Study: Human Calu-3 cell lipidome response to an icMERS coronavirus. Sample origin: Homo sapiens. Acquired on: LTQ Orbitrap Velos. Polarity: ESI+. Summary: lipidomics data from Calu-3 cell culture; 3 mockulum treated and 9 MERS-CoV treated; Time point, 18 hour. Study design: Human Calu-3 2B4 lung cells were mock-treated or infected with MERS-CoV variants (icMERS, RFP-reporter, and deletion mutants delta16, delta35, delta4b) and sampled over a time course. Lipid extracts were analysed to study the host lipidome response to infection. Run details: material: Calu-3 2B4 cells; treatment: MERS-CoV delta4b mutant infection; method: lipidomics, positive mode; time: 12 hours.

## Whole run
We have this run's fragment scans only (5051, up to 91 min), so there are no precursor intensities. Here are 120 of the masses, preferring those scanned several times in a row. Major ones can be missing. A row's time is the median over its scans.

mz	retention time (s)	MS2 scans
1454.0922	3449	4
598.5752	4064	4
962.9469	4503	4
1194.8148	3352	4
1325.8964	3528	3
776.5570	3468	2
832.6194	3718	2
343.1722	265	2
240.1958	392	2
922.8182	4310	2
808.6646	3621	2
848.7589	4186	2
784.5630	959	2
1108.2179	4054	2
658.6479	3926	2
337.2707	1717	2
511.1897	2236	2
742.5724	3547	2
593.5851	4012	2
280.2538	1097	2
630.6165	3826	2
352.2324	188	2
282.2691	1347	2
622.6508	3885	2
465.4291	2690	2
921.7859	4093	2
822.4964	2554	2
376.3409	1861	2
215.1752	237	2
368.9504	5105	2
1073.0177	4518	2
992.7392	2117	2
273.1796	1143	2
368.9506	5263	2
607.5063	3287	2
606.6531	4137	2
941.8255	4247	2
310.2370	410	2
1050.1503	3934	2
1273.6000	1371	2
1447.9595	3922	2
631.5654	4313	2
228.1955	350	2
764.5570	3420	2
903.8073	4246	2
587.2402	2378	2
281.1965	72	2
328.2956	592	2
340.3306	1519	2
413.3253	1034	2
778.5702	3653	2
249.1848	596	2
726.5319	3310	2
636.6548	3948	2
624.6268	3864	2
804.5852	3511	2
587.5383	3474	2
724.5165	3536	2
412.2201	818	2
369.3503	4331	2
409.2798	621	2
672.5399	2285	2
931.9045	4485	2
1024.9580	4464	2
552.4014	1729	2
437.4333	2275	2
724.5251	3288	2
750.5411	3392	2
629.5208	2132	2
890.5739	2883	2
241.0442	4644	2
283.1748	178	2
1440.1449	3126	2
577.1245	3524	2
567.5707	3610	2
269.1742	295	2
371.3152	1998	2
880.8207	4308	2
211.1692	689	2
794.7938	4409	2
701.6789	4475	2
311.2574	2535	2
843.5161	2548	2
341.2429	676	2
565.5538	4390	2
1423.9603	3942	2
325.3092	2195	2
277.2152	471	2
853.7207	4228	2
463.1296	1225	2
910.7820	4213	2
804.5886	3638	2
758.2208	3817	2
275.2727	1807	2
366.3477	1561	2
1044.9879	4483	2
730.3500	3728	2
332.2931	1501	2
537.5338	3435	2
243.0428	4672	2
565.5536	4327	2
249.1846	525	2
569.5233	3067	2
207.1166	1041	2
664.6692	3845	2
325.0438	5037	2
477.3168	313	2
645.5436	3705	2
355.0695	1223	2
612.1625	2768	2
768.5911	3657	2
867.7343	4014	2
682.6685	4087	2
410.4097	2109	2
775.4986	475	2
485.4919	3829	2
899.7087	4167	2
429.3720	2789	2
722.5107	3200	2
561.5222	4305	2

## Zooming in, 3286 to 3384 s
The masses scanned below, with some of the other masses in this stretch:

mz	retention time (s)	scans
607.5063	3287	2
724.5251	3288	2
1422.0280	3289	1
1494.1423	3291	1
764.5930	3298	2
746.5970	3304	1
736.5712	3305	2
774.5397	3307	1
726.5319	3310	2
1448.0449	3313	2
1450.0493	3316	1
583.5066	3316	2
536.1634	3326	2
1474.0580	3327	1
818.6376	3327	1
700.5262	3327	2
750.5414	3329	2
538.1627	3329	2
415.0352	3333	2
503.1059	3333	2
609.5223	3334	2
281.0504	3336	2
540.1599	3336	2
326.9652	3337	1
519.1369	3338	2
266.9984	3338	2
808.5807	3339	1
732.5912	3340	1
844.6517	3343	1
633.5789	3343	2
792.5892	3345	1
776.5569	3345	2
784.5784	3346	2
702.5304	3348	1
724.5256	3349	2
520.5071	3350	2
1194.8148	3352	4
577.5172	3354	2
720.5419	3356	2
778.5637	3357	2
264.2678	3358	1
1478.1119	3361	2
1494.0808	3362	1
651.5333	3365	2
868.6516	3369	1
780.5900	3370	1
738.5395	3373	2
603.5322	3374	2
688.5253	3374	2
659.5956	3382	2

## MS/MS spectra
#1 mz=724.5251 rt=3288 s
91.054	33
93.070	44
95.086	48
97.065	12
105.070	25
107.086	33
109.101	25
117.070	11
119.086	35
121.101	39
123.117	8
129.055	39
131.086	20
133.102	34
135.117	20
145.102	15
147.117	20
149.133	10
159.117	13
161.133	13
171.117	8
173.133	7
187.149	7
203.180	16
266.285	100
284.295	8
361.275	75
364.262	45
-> Composition C41H75NO7P+; not identified further. Class: Glycerophospholipids.
Fragment ions: m/z 364.262 C18H39NO4P+ | m/z 361.275 C23H37O3+ | m/z 284.295 C18H38NO+ | m/z 266.285 C18H36N+ | m/z 203.180 C15H23+ | m/z 187.149 C14H19+ | m/z 173.133 C13H17+ | m/z 171.117 C13H15+ | m/z 161.133 C12H17+ | m/z 159.117 C12H15+ | m/z 149.133 C11H17+ | m/z 147.117 C11H15+ | m/z 145.102 C11H13+ | m/z 135.117 C10H15+ | m/z 133.102 C10H13+ | m/z 131.086 C10H11+ | m/z 129.055 C6H9O3+ | m/z 123.117 C9H15+ | m/z 121.101 C9H13+ | m/z 119.086 C9H11+ | m/z 117.070 C9H9+ | m/z 109.101 C8H13+ | m/z 107.086 C8H11+ | m/z 105.070 C8H9+ | m/z 97.065 C6H9O+ | m/z 95.086 C7H11+ | m/z 93.070 C7H9+ | m/z 91.054 C7H7+

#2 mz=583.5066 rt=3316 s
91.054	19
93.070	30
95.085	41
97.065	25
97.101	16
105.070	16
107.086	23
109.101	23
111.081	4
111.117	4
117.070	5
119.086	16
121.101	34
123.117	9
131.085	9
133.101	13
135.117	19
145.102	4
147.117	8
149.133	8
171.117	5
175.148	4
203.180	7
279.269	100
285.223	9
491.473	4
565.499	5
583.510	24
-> Ion formula probably C39H67O3+.
Fragment ions: m/z 583.510 precursor | m/z 565.499 C39H65O2+ | m/z 285.223 C20H29O+ | m/z 279.269 C19H35O+ | m/z 203.180 C15H23+ | m/z 171.117 C13H15+ | m/z 149.133 C11H17+ | m/z 147.117 C11H15+ | m/z 145.102 C11H13+ | m/z 135.117 C10H15+ | m/z 133.101 C10H13+ | m/z 131.085 C10H11+ | m/z 123.117 C9H15+ | m/z 121.101 C9H13+ | m/z 119.086 C9H11+ | m/z 117.070 C9H9+ | m/z 111.117 C8H15+ | m/z 109.101 C8H13+ | m/z 107.086 C8H11+ | m/z 105.070 C8H9+ | m/z 97.101 C7H13+ | m/z 97.065 C6H9O+ | m/z 95.085 C7H11+ | m/z 93.070 C7H9+ | m/z 91.054 C7H7+

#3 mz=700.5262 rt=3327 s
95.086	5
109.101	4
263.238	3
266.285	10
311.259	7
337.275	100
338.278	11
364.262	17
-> [M+H]+ of PE O-34:3, C39H74NO7P; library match, given at the level the spectrum supports. Sum composition; the individual chains are not resolved. Class: ether phosphatidylethanolamine.
Fragment ions: m/z 364.262 C18H39NO4P+ | m/z 337.275 C21H37O3+ | m/z 266.285 C18H36N+ | m/z 263.238 C18H31O+ | m/z 109.101 C8H13+ | m/z 95.086 C7H11+

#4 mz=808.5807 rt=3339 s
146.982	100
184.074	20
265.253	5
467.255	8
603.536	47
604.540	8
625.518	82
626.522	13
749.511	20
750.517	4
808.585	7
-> Composition C44H84NNaO8P+; not identified further. Class: Glycerophospholipids.
Fragment ions: m/z 808.585 precursor | m/z 749.511 C41H75NaO8P+ | m/z 603.536 C39H71O4+ | m/z 467.255 C23H41NaO6P+ | m/z 265.253 C18H33O+ | m/z 146.982 C2H5NaO4P+

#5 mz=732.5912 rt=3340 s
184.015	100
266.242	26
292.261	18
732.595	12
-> Ion formula probably C41H83NO7P+. This scan alone may not settle the call.
Fragment ions: m/z 732.595 precursor | m/z 184.015 C7H7NO3P+

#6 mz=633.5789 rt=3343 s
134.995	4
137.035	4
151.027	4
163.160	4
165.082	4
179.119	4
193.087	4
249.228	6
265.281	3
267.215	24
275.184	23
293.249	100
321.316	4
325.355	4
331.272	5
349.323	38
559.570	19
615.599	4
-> Ion formula probably C41H77O4+. This scan alone may not settle the call.

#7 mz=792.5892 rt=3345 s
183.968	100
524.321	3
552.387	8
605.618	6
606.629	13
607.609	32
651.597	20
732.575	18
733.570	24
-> Ion formula probably C46H83NO7P+. This scan alone may not settle the call.

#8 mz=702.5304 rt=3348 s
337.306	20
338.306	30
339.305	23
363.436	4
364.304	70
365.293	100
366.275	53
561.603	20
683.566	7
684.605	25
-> Ion formula probably C39H75NO7P+. The selected precursor is its M+2 isotope peak.

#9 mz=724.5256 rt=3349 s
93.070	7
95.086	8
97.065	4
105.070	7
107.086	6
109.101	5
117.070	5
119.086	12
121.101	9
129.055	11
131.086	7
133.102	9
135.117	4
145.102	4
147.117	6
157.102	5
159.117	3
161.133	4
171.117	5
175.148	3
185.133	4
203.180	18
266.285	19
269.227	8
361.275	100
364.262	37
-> Composition C41H75NO7P+; not identified further. Class: Glycerophospholipids.
Fragment ions: m/z 364.262 C18H39NO4P+ | m/z 361.275 C23H37O3+ | m/z 269.227 C20H29+ | m/z 266.285 C18H36N+ | m/z 203.180 C15H23+ | m/z 171.117 C13H15+ | m/z 161.133 C12H17+ | m/z 157.102 C12H13+ | m/z 147.117 C11H15+ | m/z 135.117 C10H15+ | m/z 133.102 C10H13+ | m/z 131.086 C10H11+ | m/z 129.055 C6H9O3+ | m/z 121.101 C9H13+ | m/z 119.086 C9H11+ | m/z 117.070 C9H9+ | m/z 109.101 C8H13+ | m/z 107.086 C8H11+ | m/z 105.070 C8H9+ | m/z 95.086 C7H11+ | m/z 93.070 C7H9+

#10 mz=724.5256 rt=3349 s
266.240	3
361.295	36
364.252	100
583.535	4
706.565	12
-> Tentatively the lipid PE 36:3 (C41H76NO8P, [M+H-H2O]+).

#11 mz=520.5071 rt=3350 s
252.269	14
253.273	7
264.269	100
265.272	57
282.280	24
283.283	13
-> Fragments are those of a ceramide. Mass fits Cer 18:1;O2/16:0, C34H67NO3, as [M+H-H2O]+.
Fragment ions: m/z 282.280 C18H36NO+ | m/z 264.269 C18H34N+ | m/z 252.269 C17H34N+

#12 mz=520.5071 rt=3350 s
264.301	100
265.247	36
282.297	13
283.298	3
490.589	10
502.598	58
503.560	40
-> Composition C34H66NO2+; not identified further. This scan alone may not settle the call. Some main peaks are unassigned, so the spectrum may be mixed.

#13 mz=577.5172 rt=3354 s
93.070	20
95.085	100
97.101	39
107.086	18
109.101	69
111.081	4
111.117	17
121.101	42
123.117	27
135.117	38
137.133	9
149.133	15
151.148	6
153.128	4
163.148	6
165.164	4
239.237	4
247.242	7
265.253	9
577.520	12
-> Composition C37H69O4+; not identified further. Class: Glycerolipids.
Fragment ions: m/z 577.520 precursor | m/z 265.253 C18H33O+ | m/z 247.242 C18H31+ | m/z 165.164 C12H21+ | m/z 163.148 C12H19+ | m/z 153.128 C10H17O+ | m/z 151.148 C11H19+ | m/z 149.133 C11H17+ | m/z 137.133 C10H17+ | m/z 135.117 C10H15+ | m/z 123.117 C9H15+ | m/z 121.101 C9H13+ | m/z 111.117 C8H15+ | m/z 111.081 C7H11O+ | m/z 109.101 C8H13+ | m/z 107.086 C8H11+ | m/z 97.101 C7H13+ | m/z 95.085 C7H11+ | m/z 93.070 C7H9+

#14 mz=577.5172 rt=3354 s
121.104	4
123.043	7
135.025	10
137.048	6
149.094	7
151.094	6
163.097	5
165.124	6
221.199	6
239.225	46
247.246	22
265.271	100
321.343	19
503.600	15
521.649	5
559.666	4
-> Composition C37H69O4+; not identified further. This scan alone may not settle the call. Some main peaks are unassigned, so the spectrum may be mixed.

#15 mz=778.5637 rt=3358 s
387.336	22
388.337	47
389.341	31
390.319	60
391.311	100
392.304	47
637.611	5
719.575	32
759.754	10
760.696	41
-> Composition C45H79NO7P+; not identified further. The selected precursor is its M+2 isotope peak.

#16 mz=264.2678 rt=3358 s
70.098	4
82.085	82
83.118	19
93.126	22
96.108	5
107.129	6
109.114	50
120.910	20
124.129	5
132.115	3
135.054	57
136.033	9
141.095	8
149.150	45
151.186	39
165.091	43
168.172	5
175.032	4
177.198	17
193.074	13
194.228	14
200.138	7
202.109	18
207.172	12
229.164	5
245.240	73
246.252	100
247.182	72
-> Ion formula probably C18H34N+. This ion alone may not settle the call. Some main peaks are unassigned, so the spectrum may be mixed.

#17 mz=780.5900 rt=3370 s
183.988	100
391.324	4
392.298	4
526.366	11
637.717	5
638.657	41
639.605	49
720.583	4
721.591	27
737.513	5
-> Ion formula probably C45H83NO7P+. This scan alone may not settle the call.

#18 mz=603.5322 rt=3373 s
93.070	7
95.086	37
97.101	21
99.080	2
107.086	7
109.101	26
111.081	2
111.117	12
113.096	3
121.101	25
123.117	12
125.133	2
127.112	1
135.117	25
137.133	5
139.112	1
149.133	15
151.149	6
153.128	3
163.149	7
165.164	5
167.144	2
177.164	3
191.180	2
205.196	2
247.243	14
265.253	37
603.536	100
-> Ion C39H71O4+, likely [M+H-H2O]+ of C39H72O5; structure open. Class: Glycerolipids.
Fragment ions: m/z 603.536 precursor | m/z 265.253 C18H33O+ | m/z 247.243 C18H31+ | m/z 205.196 C15H25+ | m/z 191.180 C14H23+ | m/z 177.164 C13H21+ | m/z 167.144 C11H19O+ | m/z 165.164 C12H21+ | m/z 163.149 C12H19+ | m/z 153.128 C10H17O+ | m/z 151.149 C11H19+ | m/z 149.133 C11H17+ | m/z 137.133 C10H17+ | m/z 135.117 C10H15+ | m/z 125.133 C9H17+ | m/z 123.117 C9H15+ | m/z 121.101 C9H13+ | m/z 113.096 C7H13O+ | m/z 111.117 C8H15+ | m/z 111.081 C7H11O+ | m/z 109.101 C8H13+ | m/z 107.086 C8H11+ | m/z 99.080 C6H11O+ | m/z 97.101 C7H13+ | m/z 95.086 C7H11+ | m/z 93.070 C7H9+

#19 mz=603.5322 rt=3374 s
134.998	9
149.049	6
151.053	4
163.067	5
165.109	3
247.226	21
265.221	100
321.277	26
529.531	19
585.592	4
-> Composition C39H71O4+; not identified further. This scan alone may not settle the call. Some main peaks are unassigned, so the spectrum may be mixed.

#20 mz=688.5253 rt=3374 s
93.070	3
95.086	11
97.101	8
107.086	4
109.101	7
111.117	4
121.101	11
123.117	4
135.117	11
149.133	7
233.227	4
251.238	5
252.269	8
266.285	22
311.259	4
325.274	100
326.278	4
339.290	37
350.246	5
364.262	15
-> Ion C38H75NO7P+, likely [M+H]+ of C38H74NO7P; structure open. Class: Glycerophospholipids.
Fragment ions: m/z 364.262 C18H39NO4P+ | m/z 350.246 C17H37NO4P+ | m/z 339.290 C21H39O3+ | m/z 325.274 C20H37O3+ | m/z 311.259 C19H35O3+ | m/z 266.285 C18H36N+ | m/z 252.269 C17H34N+ | m/z 251.238 C17H31O+ | m/z 233.227 C17H29+ | m/z 149.133 C11H17+ | m/z 135.117 C10H15+ | m/z 121.101 C9H13+ | m/z 111.117 C8H15+ | m/z 109.101 C8H13+ | m/z 97.101 C7H13+ | m/z 95.086 C7H11+

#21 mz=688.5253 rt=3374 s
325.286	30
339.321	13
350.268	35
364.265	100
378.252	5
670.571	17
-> Ion C38H75NO7P+, likely [M+H]+ of C38H74NO7P; structure open. Class: Glycerophospholipids. This scan alone may not settle the call.
Fragment ions: m/z 364.265 C25H34NO+

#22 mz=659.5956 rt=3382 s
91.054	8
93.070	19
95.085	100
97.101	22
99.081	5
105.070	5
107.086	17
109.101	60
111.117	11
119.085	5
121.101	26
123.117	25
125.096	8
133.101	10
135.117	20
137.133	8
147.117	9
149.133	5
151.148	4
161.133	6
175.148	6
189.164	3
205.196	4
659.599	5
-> Ion C43H79O4+, likely [M+H-H2O]+ of C43H80O5; structure open. Class: Glycerolipids.
Fragment ions: m/z 659.599 precursor | m/z 175.148 C13H19+ | m/z 161.133 C12H17+ | m/z 149.133 C11H17+ | m/z 147.117 C11H15+ | m/z 137.133 C10H17+ | m/z 135.117 C10H15+ | m/z 133.101 C10H13+ | m/z 125.096 C8H13O+ | m/z 123.117 C9H15+ | m/z 121.101 C9H13+ | m/z 119.085 C9H11+ | m/z 111.117 C8H15+ | m/z 109.101 C8H13+ | m/z 107.086 C8H11+ | m/z 105.070 C8H9+ | m/z 99.081 C6H11O+ | m/z 97.101 C7H13+ | m/z 95.085 C7H11+ | m/z 93.070 C7H9+ | m/z 91.054 C7H7+

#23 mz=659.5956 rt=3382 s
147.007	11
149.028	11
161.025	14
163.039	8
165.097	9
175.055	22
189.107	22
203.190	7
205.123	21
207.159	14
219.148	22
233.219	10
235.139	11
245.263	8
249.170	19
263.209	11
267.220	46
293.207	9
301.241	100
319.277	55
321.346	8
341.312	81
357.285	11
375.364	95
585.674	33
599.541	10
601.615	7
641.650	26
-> Ion formula probably C43H79O4+. Some main peaks are unassigned, so the spectrum may be mixed.

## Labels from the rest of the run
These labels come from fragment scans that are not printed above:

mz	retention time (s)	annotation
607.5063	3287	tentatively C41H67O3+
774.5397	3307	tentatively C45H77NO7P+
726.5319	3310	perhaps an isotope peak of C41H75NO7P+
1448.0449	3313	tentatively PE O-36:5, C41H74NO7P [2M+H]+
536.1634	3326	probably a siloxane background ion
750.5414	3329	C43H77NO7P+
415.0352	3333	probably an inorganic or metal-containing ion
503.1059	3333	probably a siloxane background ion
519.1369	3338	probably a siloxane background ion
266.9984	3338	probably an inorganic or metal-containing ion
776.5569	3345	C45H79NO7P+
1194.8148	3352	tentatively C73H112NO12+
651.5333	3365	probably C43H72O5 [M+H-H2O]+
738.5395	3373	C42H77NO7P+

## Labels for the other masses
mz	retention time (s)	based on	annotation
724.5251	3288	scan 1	C41H75NO7P+
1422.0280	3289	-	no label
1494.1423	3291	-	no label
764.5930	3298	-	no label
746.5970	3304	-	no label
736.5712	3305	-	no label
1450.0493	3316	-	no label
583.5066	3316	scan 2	tentatively C39H67O3+
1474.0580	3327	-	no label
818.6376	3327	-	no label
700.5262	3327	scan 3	putatively PE O-34:3, C39H74NO7P [M+H]+
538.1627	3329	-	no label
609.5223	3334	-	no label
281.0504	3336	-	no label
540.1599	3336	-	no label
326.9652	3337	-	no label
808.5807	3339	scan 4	C44H84NNaO8P+
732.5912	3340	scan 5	tentatively C41H83NO7P+
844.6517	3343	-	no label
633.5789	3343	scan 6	tentatively C41H77O4+
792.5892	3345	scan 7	tentatively C46H83NO7P+
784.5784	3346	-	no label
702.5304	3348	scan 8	perhaps an isotope peak of C39H75NO7P+
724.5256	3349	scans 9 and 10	tentatively PE 36:3, C41H76NO8P [M+H-H2O]+
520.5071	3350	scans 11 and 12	Cer 18:1;O2/16:0, C34H67NO3 [M+H-H2O]+
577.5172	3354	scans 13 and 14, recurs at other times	C37H69O4+ (perhaps background, or a peak's tail)
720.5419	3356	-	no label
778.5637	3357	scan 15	perhaps an isotope peak of C45H79NO7P+
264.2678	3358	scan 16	tentatively C18H34N+ (the spectrum may be mixed)
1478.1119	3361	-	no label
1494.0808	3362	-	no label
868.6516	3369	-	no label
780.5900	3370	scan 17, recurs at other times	tentatively C45H83NO7P+ (perhaps background, or a peak's tail)
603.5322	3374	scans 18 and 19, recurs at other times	probably C39H72O5 [M+H-H2O]+ (perhaps background, or a peak's tail)
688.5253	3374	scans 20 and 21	probably C38H74NO7P [M+H]+
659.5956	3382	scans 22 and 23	probably C43H80O5 [M+H-H2O]+